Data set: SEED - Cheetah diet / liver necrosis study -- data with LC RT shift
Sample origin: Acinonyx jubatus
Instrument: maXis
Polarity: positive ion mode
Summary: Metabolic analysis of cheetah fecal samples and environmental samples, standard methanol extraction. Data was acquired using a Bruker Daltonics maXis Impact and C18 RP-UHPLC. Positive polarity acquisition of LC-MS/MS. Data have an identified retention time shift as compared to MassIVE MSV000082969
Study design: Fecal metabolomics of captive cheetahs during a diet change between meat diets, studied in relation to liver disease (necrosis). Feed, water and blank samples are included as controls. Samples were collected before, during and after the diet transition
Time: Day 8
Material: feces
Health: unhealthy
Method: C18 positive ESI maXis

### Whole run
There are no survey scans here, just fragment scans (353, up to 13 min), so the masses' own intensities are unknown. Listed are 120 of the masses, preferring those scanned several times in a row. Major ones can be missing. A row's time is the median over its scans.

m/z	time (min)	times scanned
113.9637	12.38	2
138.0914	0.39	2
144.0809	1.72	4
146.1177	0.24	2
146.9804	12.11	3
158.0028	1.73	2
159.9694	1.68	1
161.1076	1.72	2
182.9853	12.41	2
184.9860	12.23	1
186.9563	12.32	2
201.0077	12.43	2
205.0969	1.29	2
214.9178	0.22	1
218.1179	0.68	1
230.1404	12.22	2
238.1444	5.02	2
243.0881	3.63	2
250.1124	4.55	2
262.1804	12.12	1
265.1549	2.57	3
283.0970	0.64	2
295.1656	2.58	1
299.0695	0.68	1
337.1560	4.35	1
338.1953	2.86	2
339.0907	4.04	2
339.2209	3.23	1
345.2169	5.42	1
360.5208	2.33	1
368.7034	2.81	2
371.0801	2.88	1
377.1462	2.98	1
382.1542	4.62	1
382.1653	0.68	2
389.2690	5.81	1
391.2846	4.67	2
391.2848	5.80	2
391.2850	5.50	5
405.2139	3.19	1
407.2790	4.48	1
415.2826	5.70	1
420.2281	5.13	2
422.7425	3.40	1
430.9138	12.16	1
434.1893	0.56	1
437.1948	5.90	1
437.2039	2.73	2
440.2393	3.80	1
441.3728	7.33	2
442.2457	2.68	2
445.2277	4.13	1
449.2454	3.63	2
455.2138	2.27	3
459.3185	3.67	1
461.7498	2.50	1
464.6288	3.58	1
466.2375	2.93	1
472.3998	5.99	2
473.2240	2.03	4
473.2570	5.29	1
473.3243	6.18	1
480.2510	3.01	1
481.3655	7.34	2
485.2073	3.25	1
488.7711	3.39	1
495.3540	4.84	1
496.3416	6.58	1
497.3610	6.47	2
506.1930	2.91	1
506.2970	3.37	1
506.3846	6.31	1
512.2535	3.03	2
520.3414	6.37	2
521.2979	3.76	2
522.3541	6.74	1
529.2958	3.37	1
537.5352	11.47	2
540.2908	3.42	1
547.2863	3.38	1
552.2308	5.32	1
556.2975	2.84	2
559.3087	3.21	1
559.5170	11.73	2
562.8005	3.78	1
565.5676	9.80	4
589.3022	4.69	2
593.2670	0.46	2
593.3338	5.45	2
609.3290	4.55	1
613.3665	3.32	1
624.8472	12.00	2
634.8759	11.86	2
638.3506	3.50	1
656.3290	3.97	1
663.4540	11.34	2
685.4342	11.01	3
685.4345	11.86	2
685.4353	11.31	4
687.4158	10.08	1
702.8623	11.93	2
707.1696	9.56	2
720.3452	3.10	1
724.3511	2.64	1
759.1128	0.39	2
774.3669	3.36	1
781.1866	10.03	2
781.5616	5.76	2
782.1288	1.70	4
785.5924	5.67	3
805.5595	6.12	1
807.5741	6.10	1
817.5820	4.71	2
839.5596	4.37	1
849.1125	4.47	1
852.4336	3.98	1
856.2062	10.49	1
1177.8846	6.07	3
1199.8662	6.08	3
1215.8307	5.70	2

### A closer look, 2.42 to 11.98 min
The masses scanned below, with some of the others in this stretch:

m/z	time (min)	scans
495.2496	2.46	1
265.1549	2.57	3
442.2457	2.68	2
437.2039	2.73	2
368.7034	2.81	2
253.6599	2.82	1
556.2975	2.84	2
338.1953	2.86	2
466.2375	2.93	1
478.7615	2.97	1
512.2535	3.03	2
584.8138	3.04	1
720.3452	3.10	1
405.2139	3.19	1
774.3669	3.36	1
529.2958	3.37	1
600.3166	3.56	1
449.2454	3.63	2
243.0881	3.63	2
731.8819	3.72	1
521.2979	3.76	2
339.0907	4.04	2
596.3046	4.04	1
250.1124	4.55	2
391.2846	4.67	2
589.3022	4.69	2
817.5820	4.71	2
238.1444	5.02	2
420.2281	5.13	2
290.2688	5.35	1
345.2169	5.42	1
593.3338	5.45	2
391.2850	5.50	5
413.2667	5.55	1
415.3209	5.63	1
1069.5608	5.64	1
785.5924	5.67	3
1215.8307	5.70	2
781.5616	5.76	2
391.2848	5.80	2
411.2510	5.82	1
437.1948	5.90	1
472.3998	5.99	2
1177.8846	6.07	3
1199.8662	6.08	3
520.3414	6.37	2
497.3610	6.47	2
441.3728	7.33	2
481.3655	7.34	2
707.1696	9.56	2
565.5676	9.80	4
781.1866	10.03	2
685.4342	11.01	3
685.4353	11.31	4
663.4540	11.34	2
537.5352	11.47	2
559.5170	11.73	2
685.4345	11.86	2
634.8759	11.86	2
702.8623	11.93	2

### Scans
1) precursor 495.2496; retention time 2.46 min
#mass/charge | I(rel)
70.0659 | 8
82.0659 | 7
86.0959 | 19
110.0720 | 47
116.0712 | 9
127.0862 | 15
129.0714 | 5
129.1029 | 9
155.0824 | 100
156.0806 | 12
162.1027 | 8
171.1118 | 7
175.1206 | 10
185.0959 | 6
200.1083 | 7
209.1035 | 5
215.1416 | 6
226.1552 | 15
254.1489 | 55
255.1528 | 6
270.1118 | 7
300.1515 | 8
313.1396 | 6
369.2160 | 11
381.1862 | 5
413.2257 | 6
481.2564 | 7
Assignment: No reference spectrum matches. No formula scored well. By mass alone: 162.1027 C9H12N3+, 156.0806 C11H10N+, 129.1029 C6H13N2O+, 116.0712 C5H10NO2+, 86.0959 C5H12N+, 82.0659 C5H8N+, 70.0659 C4H8N+. Possible markers: 86.0959 (leucine or isoleucine immonium).

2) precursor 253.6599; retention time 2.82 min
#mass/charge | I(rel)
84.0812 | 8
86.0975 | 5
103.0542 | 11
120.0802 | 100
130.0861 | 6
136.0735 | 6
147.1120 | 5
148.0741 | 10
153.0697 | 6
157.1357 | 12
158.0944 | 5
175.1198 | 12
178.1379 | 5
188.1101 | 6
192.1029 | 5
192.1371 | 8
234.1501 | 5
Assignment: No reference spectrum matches. No formula scored well.

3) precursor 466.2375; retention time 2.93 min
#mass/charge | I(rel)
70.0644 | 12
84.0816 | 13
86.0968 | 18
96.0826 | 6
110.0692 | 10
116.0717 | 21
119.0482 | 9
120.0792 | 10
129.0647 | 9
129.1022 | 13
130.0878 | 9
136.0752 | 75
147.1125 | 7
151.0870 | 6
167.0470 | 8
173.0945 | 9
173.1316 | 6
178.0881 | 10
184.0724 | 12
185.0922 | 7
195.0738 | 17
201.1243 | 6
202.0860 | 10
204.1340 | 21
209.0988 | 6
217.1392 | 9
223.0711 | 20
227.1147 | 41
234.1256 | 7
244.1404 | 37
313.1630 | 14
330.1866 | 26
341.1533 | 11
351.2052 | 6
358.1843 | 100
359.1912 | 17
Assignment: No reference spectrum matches. No formula scored well. By mass alone: 151.0870 C8H11N2O+, 147.1125 C6H15N2O2+, 129.1022 C6H13N2O+, 86.0968 C5H12N+.

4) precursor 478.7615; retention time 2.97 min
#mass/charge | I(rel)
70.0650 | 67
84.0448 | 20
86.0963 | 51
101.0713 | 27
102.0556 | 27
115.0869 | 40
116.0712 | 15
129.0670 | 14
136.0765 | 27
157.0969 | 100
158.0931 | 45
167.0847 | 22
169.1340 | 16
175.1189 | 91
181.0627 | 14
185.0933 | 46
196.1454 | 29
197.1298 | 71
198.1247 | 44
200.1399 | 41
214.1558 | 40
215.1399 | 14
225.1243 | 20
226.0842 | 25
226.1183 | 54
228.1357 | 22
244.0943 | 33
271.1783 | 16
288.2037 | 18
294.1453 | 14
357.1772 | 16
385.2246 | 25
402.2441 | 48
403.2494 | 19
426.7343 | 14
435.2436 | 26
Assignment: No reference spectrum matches. No formula scored well. By mass alone: 169.1340 C9H17N2O+, 136.0765 C8H10NO+, 116.0712 C5H10NO2+, 115.0869 C5H11N2O+, 102.0556 C4H8NO2+, 101.0713 C4H9N2O+, 86.0963 C5H12N+, 84.0448 C4H6NO+, 70.0650 C4H8N+. Possible markers: 136.0765 (tyrosine immonium), 86.0963 (leucine or isoleucine immonium), 84.0448 (glutamate or glutamine fragment).

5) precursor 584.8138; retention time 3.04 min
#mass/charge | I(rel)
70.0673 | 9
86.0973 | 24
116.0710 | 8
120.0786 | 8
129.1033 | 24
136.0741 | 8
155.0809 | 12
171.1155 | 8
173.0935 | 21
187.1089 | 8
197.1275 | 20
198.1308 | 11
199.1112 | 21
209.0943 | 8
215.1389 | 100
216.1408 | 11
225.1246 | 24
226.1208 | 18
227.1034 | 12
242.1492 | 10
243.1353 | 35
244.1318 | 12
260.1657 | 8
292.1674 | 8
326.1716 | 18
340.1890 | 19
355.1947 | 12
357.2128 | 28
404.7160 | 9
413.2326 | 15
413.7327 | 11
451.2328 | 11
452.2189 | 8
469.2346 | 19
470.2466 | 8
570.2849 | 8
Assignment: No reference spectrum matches. No formula scored well. By mass alone: 116.0710 C5H10NO2+, 86.0973 C5H12N+. Possible markers: 86.0973 (leucine or isoleucine immonium).

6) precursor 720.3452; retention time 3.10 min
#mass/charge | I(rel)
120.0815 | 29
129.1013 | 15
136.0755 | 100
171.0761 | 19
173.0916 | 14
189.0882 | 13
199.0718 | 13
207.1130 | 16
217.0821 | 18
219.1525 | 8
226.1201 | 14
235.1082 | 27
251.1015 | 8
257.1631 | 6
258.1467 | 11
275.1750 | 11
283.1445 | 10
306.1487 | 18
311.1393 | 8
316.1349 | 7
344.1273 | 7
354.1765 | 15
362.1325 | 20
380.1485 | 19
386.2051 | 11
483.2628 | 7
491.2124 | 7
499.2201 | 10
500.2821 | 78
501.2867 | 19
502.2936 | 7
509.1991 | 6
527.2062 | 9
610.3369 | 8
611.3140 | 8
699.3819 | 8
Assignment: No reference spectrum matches. Candidate ion formulas, none certain: C37H51N3NaO10+ 0.14. By mass alone: 173.0916 C7H13N2O3+, 171.0761 C7H11N2O3+, 120.0815 C8H10N+. Possible markers: 120.0815 (phenylalanine immonium).

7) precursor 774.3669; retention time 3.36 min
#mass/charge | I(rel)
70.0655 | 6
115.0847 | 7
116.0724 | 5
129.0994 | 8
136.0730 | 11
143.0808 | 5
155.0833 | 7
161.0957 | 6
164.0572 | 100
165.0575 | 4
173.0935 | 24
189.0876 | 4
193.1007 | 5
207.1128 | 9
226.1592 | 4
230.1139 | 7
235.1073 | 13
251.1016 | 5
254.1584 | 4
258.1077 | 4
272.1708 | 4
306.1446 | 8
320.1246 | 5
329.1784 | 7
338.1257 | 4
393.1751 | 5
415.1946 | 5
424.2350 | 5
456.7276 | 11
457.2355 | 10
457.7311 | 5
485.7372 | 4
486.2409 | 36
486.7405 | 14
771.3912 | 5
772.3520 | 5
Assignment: Ion C36H52N7O12+, likely [M+H]+ of C36H51N7O12; structure open. Confidence 0.89. Likely class: Polypeptides. This scan alone may not settle the call.
Assigned peaks: m/z 70.0655 C4H8N+; m/z 143.0808 C6H11N2O2+; m/z 161.0957 C11H13O+; m/z 164.0572 C6H6N5O+; m/z 193.1007 C15H13+; m/z 207.1128 C11H15N2O2+; m/z 226.1592 C16H20N+; m/z 230.1139 C9H16N3O4+; m/z 235.1073 C12H15N2O3+; m/z 306.1446 C15H20N3O4+; m/z 329.1784 C9H25N6O7+

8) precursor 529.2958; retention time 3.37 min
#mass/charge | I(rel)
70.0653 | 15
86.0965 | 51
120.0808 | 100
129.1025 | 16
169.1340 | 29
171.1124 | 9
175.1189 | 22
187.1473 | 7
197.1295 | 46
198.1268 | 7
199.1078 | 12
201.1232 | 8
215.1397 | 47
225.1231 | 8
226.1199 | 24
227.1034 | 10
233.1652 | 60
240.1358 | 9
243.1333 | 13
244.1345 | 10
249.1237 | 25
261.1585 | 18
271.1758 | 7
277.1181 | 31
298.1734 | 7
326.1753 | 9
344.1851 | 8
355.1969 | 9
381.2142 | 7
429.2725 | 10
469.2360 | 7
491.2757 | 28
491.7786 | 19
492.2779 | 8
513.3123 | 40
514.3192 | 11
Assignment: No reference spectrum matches. No formula scored well. By mass alone: 169.1340 C9H17N2O+, 129.1025 C6H13N2O+, 120.0808 C8H10N+, 86.0965 C5H12N+, 70.0653 C4H8N+. Possible markers: 120.0808 (phenylalanine immonium), 86.0965 (leucine or isoleucine immonium).

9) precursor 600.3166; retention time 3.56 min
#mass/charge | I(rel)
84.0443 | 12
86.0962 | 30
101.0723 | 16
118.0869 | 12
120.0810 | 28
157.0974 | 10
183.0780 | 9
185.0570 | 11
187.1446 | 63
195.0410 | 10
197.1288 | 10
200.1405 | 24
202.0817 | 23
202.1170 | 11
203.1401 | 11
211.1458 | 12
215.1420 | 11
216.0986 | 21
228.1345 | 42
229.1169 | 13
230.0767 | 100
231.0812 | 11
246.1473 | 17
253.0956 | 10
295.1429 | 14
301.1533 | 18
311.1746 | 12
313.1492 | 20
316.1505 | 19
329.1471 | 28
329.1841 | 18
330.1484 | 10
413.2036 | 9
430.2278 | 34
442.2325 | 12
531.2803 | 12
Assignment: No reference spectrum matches. No formula scored well. By mass alone: 157.0974 C7H13N2O2+, 120.0810 C8H10N+, 118.0869 C5H12NO2+, 86.0962 C5H12N+, 84.0443 C4H6NO+. Possible markers: 120.0810 (phenylalanine immonium), 86.0962 (leucine or isoleucine immonium).

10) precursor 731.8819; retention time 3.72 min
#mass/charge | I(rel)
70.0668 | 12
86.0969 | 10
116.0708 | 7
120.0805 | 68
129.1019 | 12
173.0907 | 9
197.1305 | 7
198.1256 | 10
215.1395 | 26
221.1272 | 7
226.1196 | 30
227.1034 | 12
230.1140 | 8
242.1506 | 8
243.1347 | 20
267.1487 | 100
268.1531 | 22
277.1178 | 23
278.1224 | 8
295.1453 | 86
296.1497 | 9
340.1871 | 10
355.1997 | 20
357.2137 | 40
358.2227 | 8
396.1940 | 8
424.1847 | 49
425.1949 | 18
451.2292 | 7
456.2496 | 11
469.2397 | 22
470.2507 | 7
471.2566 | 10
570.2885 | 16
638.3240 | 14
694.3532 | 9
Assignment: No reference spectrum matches. No formula scored well. By mass alone: 120.0805 C8H10N+, 116.0708 C5H10NO2+, 86.0969 C5H12N+. Possible markers: 120.0805 (phenylalanine immonium).

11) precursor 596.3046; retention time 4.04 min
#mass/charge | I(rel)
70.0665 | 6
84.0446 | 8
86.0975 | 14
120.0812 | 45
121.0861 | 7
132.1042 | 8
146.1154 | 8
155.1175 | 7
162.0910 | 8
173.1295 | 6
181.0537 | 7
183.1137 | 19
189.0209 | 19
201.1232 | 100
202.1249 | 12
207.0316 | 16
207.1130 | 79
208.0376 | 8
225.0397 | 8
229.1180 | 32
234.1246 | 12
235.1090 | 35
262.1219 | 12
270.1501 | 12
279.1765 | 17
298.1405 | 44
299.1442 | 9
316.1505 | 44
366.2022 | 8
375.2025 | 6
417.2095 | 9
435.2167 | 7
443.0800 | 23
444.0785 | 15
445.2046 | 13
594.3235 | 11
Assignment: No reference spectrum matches. No formula scored well. By mass alone: 120.0812 C8H10N+, 84.0446 C4H6NO+. Possible markers: 120.0812 (phenylalanine immonium).

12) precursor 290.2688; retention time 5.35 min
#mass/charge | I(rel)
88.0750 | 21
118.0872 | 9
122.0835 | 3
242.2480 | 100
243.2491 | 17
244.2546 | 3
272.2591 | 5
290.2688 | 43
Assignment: Ion C16H36NO3+, likely [M+H]+ of C16H35NO3; structure open. Confidence 0.81. Likely class: Organonitrogen compounds.
Structure candidates for C16H35NO3 [M+H]+, most likely first: N,N-bis(2-hydroxyethyl)dodecan-1-amine oxide, CCCCCCCCCCCC[N+]([O-])(CCO)CCO: 0.46; other: 0.54
Assigned peaks: m/z 88.0750 C4H10NO+; m/z 118.0872 C5H12NO2+; m/z 242.2480 C15H32NO+ loss of CH4O2; m/z 272.2591 C16H34NO2+ loss of H2O; m/z 290.2688 precursor

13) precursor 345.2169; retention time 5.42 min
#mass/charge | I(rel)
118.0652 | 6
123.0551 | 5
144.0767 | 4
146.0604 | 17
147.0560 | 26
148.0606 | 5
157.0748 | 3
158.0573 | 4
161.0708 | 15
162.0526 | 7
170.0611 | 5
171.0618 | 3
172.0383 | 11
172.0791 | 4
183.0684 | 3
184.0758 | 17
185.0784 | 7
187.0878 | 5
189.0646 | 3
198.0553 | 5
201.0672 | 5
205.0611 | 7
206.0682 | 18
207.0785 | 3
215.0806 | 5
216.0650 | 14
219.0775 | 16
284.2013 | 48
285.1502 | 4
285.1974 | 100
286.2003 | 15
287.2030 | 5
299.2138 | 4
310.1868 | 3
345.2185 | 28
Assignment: Ion C20H29N2O3+, likely [M+H]+ of C20H28N2O3; structure open. Confidence 0.84.
Assigned peaks: m/z 118.0652 C8H8N+; m/z 123.0551 C6H7N2O+; m/z 146.0604 C9H8NO+; m/z 147.0560 C8H7N2O+; m/z 161.0708 C9H9N2O+; m/z 170.0611 C11H8NO+; m/z 184.0758 C12H10NO+; m/z 187.0878 C11H11N2O+; m/z 205.0611 C10H9N2O3+; m/z 206.0682 C10H10N2O3+•; m/z 216.0650 C12H10NO3+; m/z 219.0775 C11H11N2O3+; m/z 284.2013 C19H26NO+ loss of CH3NO2; m/z 285.1502 C18H21O3+ loss of C2H8N2; m/z 285.1974 C18H25N2O+ loss of C2H4O2; m/z 345.2185 precursor

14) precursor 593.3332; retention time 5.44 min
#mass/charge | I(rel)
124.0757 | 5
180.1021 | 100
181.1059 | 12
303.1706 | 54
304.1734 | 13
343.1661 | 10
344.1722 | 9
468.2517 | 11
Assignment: Tentatively Urobilinogen, CCC1=C(C)C(Cc2[nH]c(Cc3[nH]c(CC4NC(=O)C(C)=C4CC)c(C)c3CCC(=O)O)c(CCC(=O)O)c2C)NC1=O (C33H44N4O6, [M+H]+). Confidence 0.65. Likely class: Tetrapyrroles and derivatives.
Structure candidates for C33H44N4O6 [M+H]+, most likely first: Urobilinogen, CCC1=C(C)C(Cc2[nH]c(Cc3[nH]c(CC4NC(=O)C(C)=C4CC)c(C)c3CCC(=O)O)c(CCC(=O)O)c2C)NC1=O: 0.65; CCC1=C(C)C(Cc2[nH]c(Cc3[nH]c(CC4NC(=O)C(CC)=C4C)c(C)c3CCC(=O)O)c(CCC(=O)O)c2C)NC1=O: 0.06; other: 0.29
Assigned peaks: m/z 124.0757 C7H10NO+; m/z 180.1021 C10H14NO2+; m/z 303.1706 C17H23N2O3+; m/z 343.1661 C19H23N2O4+

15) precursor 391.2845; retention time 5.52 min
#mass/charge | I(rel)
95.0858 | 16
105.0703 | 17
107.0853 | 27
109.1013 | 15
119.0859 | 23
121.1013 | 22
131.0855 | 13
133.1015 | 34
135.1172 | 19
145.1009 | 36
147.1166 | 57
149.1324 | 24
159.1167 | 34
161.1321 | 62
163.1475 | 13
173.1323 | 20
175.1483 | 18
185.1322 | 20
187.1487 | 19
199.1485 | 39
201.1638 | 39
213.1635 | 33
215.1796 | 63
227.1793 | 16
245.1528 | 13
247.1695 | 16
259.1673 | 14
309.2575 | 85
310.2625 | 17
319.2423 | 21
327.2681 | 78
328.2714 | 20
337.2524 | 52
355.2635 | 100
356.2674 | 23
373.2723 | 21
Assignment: [M+H]+ of 12-Ketolithocholic acid (C24H38O4); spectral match. CC(CCC(=O)O)C1CCC2C3CCC4CC(O)CCC4(C)C3CC(=O)C12C.
Assigned peaks: m/z 95.0858 C7H11+; m/z 105.0703 C8H9+; m/z 107.0853 C8H11+; m/z 109.1013 C8H13+; m/z 119.0859 C9H11+; m/z 121.1013 C9H13+; m/z 131.0855 C10H11+; m/z 133.1015 C10H13+; m/z 135.1172 C10H15+; m/z 145.1009 C11H13+; m/z 147.1166 C11H15+; m/z 149.1324 C11H17+; m/z 159.1167 C12H15+; m/z 161.1321 C12H17+; m/z 163.1475 C12H19+; m/z 173.1323 C13H17+; m/z 175.1483 C13H19+; m/z 185.1322 C14H17+; m/z 187.1487 C14H19+; m/z 199.1485 C15H19+; m/z 201.1638 C15H21+; m/z 213.1635 C16H21+; m/z 215.1796 C16H23+; m/z 227.1793 C17H23+; m/z 247.1695 C16H23O2+; m/z 309.2575 C23H33+; m/z 319.2423 C24H31+; m/z 327.2681 C23H35O+ loss of CH2O2 + H2O; m/z 337.2524 C24H33O+ loss of 3 H2O; m/z 355.2635 C24H35O2+ loss of 2 H2O

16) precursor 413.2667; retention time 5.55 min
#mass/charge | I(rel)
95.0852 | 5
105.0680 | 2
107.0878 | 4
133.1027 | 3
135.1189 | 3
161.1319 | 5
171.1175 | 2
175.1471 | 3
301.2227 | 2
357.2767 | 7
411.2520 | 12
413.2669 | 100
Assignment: Elutes with scan 15, and together they fit one molecule, C24H38O4, as [M+H]+ there and [M+Na]+ here. That would make the ion C24H38NaO4+.

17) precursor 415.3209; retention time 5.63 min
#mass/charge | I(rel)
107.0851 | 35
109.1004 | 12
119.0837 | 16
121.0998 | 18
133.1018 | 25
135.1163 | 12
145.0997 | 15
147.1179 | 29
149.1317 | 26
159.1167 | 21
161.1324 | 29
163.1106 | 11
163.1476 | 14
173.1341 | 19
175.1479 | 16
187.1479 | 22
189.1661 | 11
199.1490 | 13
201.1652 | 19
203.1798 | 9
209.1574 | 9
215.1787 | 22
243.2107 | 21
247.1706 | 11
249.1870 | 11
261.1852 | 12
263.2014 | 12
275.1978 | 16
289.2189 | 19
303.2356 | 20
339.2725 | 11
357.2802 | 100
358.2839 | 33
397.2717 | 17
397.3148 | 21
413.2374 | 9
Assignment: Ion C27H43O3+, likely [M+H-2H2O]+ of C27H46O5; structure open. This scan alone may not settle the call. Confidence 0.78.
Structure candidates for C27H42O3 [M+H]+, most likely first: diosgenin, CC1CCC2(OC1)OC1CC3C4CC=C5CC(O)CCC5(C)C4CCC3(C)C1C2C: 0.18; CC(CCCC(C)C1CCC2C3=CC=C4CC(O)CCC4(C)C3CCC21C)C(=O)O: 0.04; other: 0.78
Assigned peaks: m/z 107.0851 C8H11+; m/z 109.1004 C8H13+; m/z 133.1018 C10H13+; m/z 135.1163 C10H15+; m/z 147.1179 C11H15+; m/z 149.1317 C11H17+; m/z 159.1167 C12H15+; m/z 161.1324 C12H17+; m/z 163.1476 C12H19+; m/z 175.1479 C13H19+; m/z 187.1479 C14H19+; m/z 199.1490 C15H19+; m/z 203.1798 C15H23+; m/z 243.2107 C18H27+; m/z 247.1706 C16H23O2+; m/z 261.1852 C17H25O2+; m/z 263.2014 C17H27O2+; m/z 357.2802 C24H37O2+ loss of C3H6O

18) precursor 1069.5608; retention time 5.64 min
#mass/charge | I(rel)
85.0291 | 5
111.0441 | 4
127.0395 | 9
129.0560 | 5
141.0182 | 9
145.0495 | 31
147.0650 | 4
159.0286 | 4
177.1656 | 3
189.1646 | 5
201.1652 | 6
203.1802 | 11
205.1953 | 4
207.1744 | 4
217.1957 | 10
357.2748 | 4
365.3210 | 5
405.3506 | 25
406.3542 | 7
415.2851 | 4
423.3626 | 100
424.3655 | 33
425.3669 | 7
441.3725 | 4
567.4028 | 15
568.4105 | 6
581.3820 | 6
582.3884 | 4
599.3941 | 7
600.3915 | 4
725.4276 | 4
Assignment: [M+H]+ of C54H84O21; probably Soyasaponin bg, CC1=C(O)C(=O)CC(OC2CC(C)(C)CC3C4=CCC5C6(C)CCC(OC7OC(C(=O)O)C(O)C(O)C7OC7OC(CO)C(O)C(O)C7OC7OC(C)C(O)C(O)C7O)C(C)(CO)C6CCC5(C)C4(C)CCC23C)O1 or a near isomer. Confidence 0.71.
Assigned peaks: m/z 85.0291 C4H5O2+; m/z 111.0441 C6H7O2+; m/z 127.0395 C6H7O3+; m/z 141.0182 C6H5O4+; m/z 145.0495 C6H9O4+; m/z 147.0650 C6H11O4+; m/z 189.1646 C14H21+; m/z 203.1802 C15H23+; m/z 205.1953 C15H25+; m/z 207.1744 C14H23O+; m/z 217.1957 C16H25+; m/z 365.3210 C27H41+; m/z 405.3506 C30H45+; m/z 415.2851 C26H39O4+; m/z 423.3626 C30H47O+; m/z 441.3725 C30H49O2+; m/z 599.3941 C36H55O7+

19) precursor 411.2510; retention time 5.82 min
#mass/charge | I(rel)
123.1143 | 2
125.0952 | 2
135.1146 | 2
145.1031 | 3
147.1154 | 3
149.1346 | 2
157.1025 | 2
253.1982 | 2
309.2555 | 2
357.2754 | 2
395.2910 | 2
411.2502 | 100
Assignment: Ion formula probably C24H36NaO4+.

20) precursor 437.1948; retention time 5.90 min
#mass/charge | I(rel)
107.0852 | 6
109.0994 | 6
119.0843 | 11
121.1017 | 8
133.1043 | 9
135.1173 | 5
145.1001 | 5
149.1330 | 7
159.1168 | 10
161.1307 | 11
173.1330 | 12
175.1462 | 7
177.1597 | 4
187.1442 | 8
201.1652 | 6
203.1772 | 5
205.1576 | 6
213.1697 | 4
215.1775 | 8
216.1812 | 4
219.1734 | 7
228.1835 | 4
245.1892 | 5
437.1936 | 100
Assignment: Ion formula probably C24H30NaO6+. This scan alone may not settle the call. Confidence 0.81.
Assigned peaks: m/z 107.0852 C8H11+; m/z 121.1017 C9H13+; m/z 135.1173 C10H15+; m/z 149.1330 C11H17+; m/z 159.1168 C12H15+; m/z 173.1330 C13H17+; m/z 245.1892 C17H25O+; m/z 437.1936 precursor

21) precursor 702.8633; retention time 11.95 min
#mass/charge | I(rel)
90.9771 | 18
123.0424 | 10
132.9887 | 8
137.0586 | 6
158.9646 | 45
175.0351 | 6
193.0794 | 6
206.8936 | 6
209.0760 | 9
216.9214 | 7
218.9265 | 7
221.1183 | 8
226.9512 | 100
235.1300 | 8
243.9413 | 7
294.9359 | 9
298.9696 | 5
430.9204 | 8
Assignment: Likely salt cluster ion. Confidence 0.87.

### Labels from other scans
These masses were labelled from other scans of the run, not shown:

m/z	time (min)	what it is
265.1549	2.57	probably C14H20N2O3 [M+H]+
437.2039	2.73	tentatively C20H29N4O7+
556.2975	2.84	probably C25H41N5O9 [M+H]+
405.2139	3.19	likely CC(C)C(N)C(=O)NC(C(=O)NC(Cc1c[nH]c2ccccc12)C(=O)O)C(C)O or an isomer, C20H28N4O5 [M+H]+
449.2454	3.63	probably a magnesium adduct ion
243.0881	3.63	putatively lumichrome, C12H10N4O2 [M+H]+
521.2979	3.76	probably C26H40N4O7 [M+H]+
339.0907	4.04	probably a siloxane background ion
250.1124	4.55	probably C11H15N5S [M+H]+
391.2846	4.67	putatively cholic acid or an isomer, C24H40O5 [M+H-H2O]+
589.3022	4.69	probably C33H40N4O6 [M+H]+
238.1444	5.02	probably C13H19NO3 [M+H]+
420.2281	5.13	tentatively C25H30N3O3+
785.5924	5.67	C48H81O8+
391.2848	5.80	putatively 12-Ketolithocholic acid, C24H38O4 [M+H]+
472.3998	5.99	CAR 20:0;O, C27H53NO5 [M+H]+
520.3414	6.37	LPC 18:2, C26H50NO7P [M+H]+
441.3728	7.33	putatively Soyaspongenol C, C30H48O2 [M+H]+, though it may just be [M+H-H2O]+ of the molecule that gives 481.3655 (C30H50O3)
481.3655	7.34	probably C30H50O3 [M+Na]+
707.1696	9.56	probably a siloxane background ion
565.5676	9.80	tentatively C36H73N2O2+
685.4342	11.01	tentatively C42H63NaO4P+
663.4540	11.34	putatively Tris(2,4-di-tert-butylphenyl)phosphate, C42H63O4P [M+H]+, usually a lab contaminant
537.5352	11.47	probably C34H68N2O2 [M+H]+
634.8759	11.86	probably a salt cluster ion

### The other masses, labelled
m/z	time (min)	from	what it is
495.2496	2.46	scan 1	not assigned
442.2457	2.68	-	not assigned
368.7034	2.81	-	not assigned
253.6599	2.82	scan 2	not assigned
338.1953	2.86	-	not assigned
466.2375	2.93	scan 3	not assigned
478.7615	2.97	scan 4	not assigned
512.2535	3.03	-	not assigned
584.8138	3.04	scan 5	not assigned
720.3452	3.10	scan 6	not assigned
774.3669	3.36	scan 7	probably C36H51N7O12 [M+H]+
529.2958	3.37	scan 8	not assigned
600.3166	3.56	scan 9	not assigned
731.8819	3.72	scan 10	not assigned
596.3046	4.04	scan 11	not assigned
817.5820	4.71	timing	probably [2M+H]+ of the molecule that gives 391.2846 (putatively cholic acid or an isomer)
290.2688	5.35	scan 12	probably C16H35NO3 [M+H]+
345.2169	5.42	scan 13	probably C20H28N2O3 [M+H]+
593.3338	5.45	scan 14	tentatively Urobilinogen, C33H44N4O6 [M+H]+
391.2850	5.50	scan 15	putatively 12-Ketolithocholic acid, C24H38O4 [M+H]+
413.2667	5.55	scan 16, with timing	probably [M+Na]+ of the molecule that gives 391.2850 (putatively 12-Ketolithocholic acid)
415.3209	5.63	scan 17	probably C27H46O5 [M+H-2H2O]+
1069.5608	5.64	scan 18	likely Soyasaponin bg or an isomer, C54H84O21 [M+H]+
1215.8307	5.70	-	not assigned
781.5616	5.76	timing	probably [2M+H]+ of the molecule that gives 391.2848 (putatively 12-Ketolithocholic acid)
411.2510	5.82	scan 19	tentatively C24H36NaO4+
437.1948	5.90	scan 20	tentatively C24H30NaO6+
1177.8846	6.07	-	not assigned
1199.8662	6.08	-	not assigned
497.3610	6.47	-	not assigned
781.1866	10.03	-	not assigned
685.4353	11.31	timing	probably [M+Na]+ of the molecule that gives 663.4540 (putatively Tris(2,4-di-tert-butylphenyl)phosphate), usually a lab contaminant
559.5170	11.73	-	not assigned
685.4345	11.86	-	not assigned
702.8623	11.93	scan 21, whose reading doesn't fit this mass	not assigned

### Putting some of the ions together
- At 4.67 min, 2 masses probably come from one molecule, putatively cholic acid or an isomer (C24H40O5): 391.2846 [M+H-H2O]+ and 817.5820 [2M+H]+.
- At 5.50 min, 2 masses probably come from one molecule, putatively 12-Ketolithocholic acid (C24H38O4): 391.2850 [M+H]+ and 413.2667 [M+Na]+.
- At 5.80 min, 2 masses probably come from one molecule, putatively 12-Ketolithocholic acid (C24H38O4): 391.2848 [M+H]+ and 781.5616 [2M+H]+.
- At 11.34 min, 2 masses probably come from one molecule, putatively Tris(2,4-di-tert-butylphenyl)phosphate (C42H63O4P), usually a lab contaminant: 663.4540 [M+H]+ and 685.4353 [M+Na]+.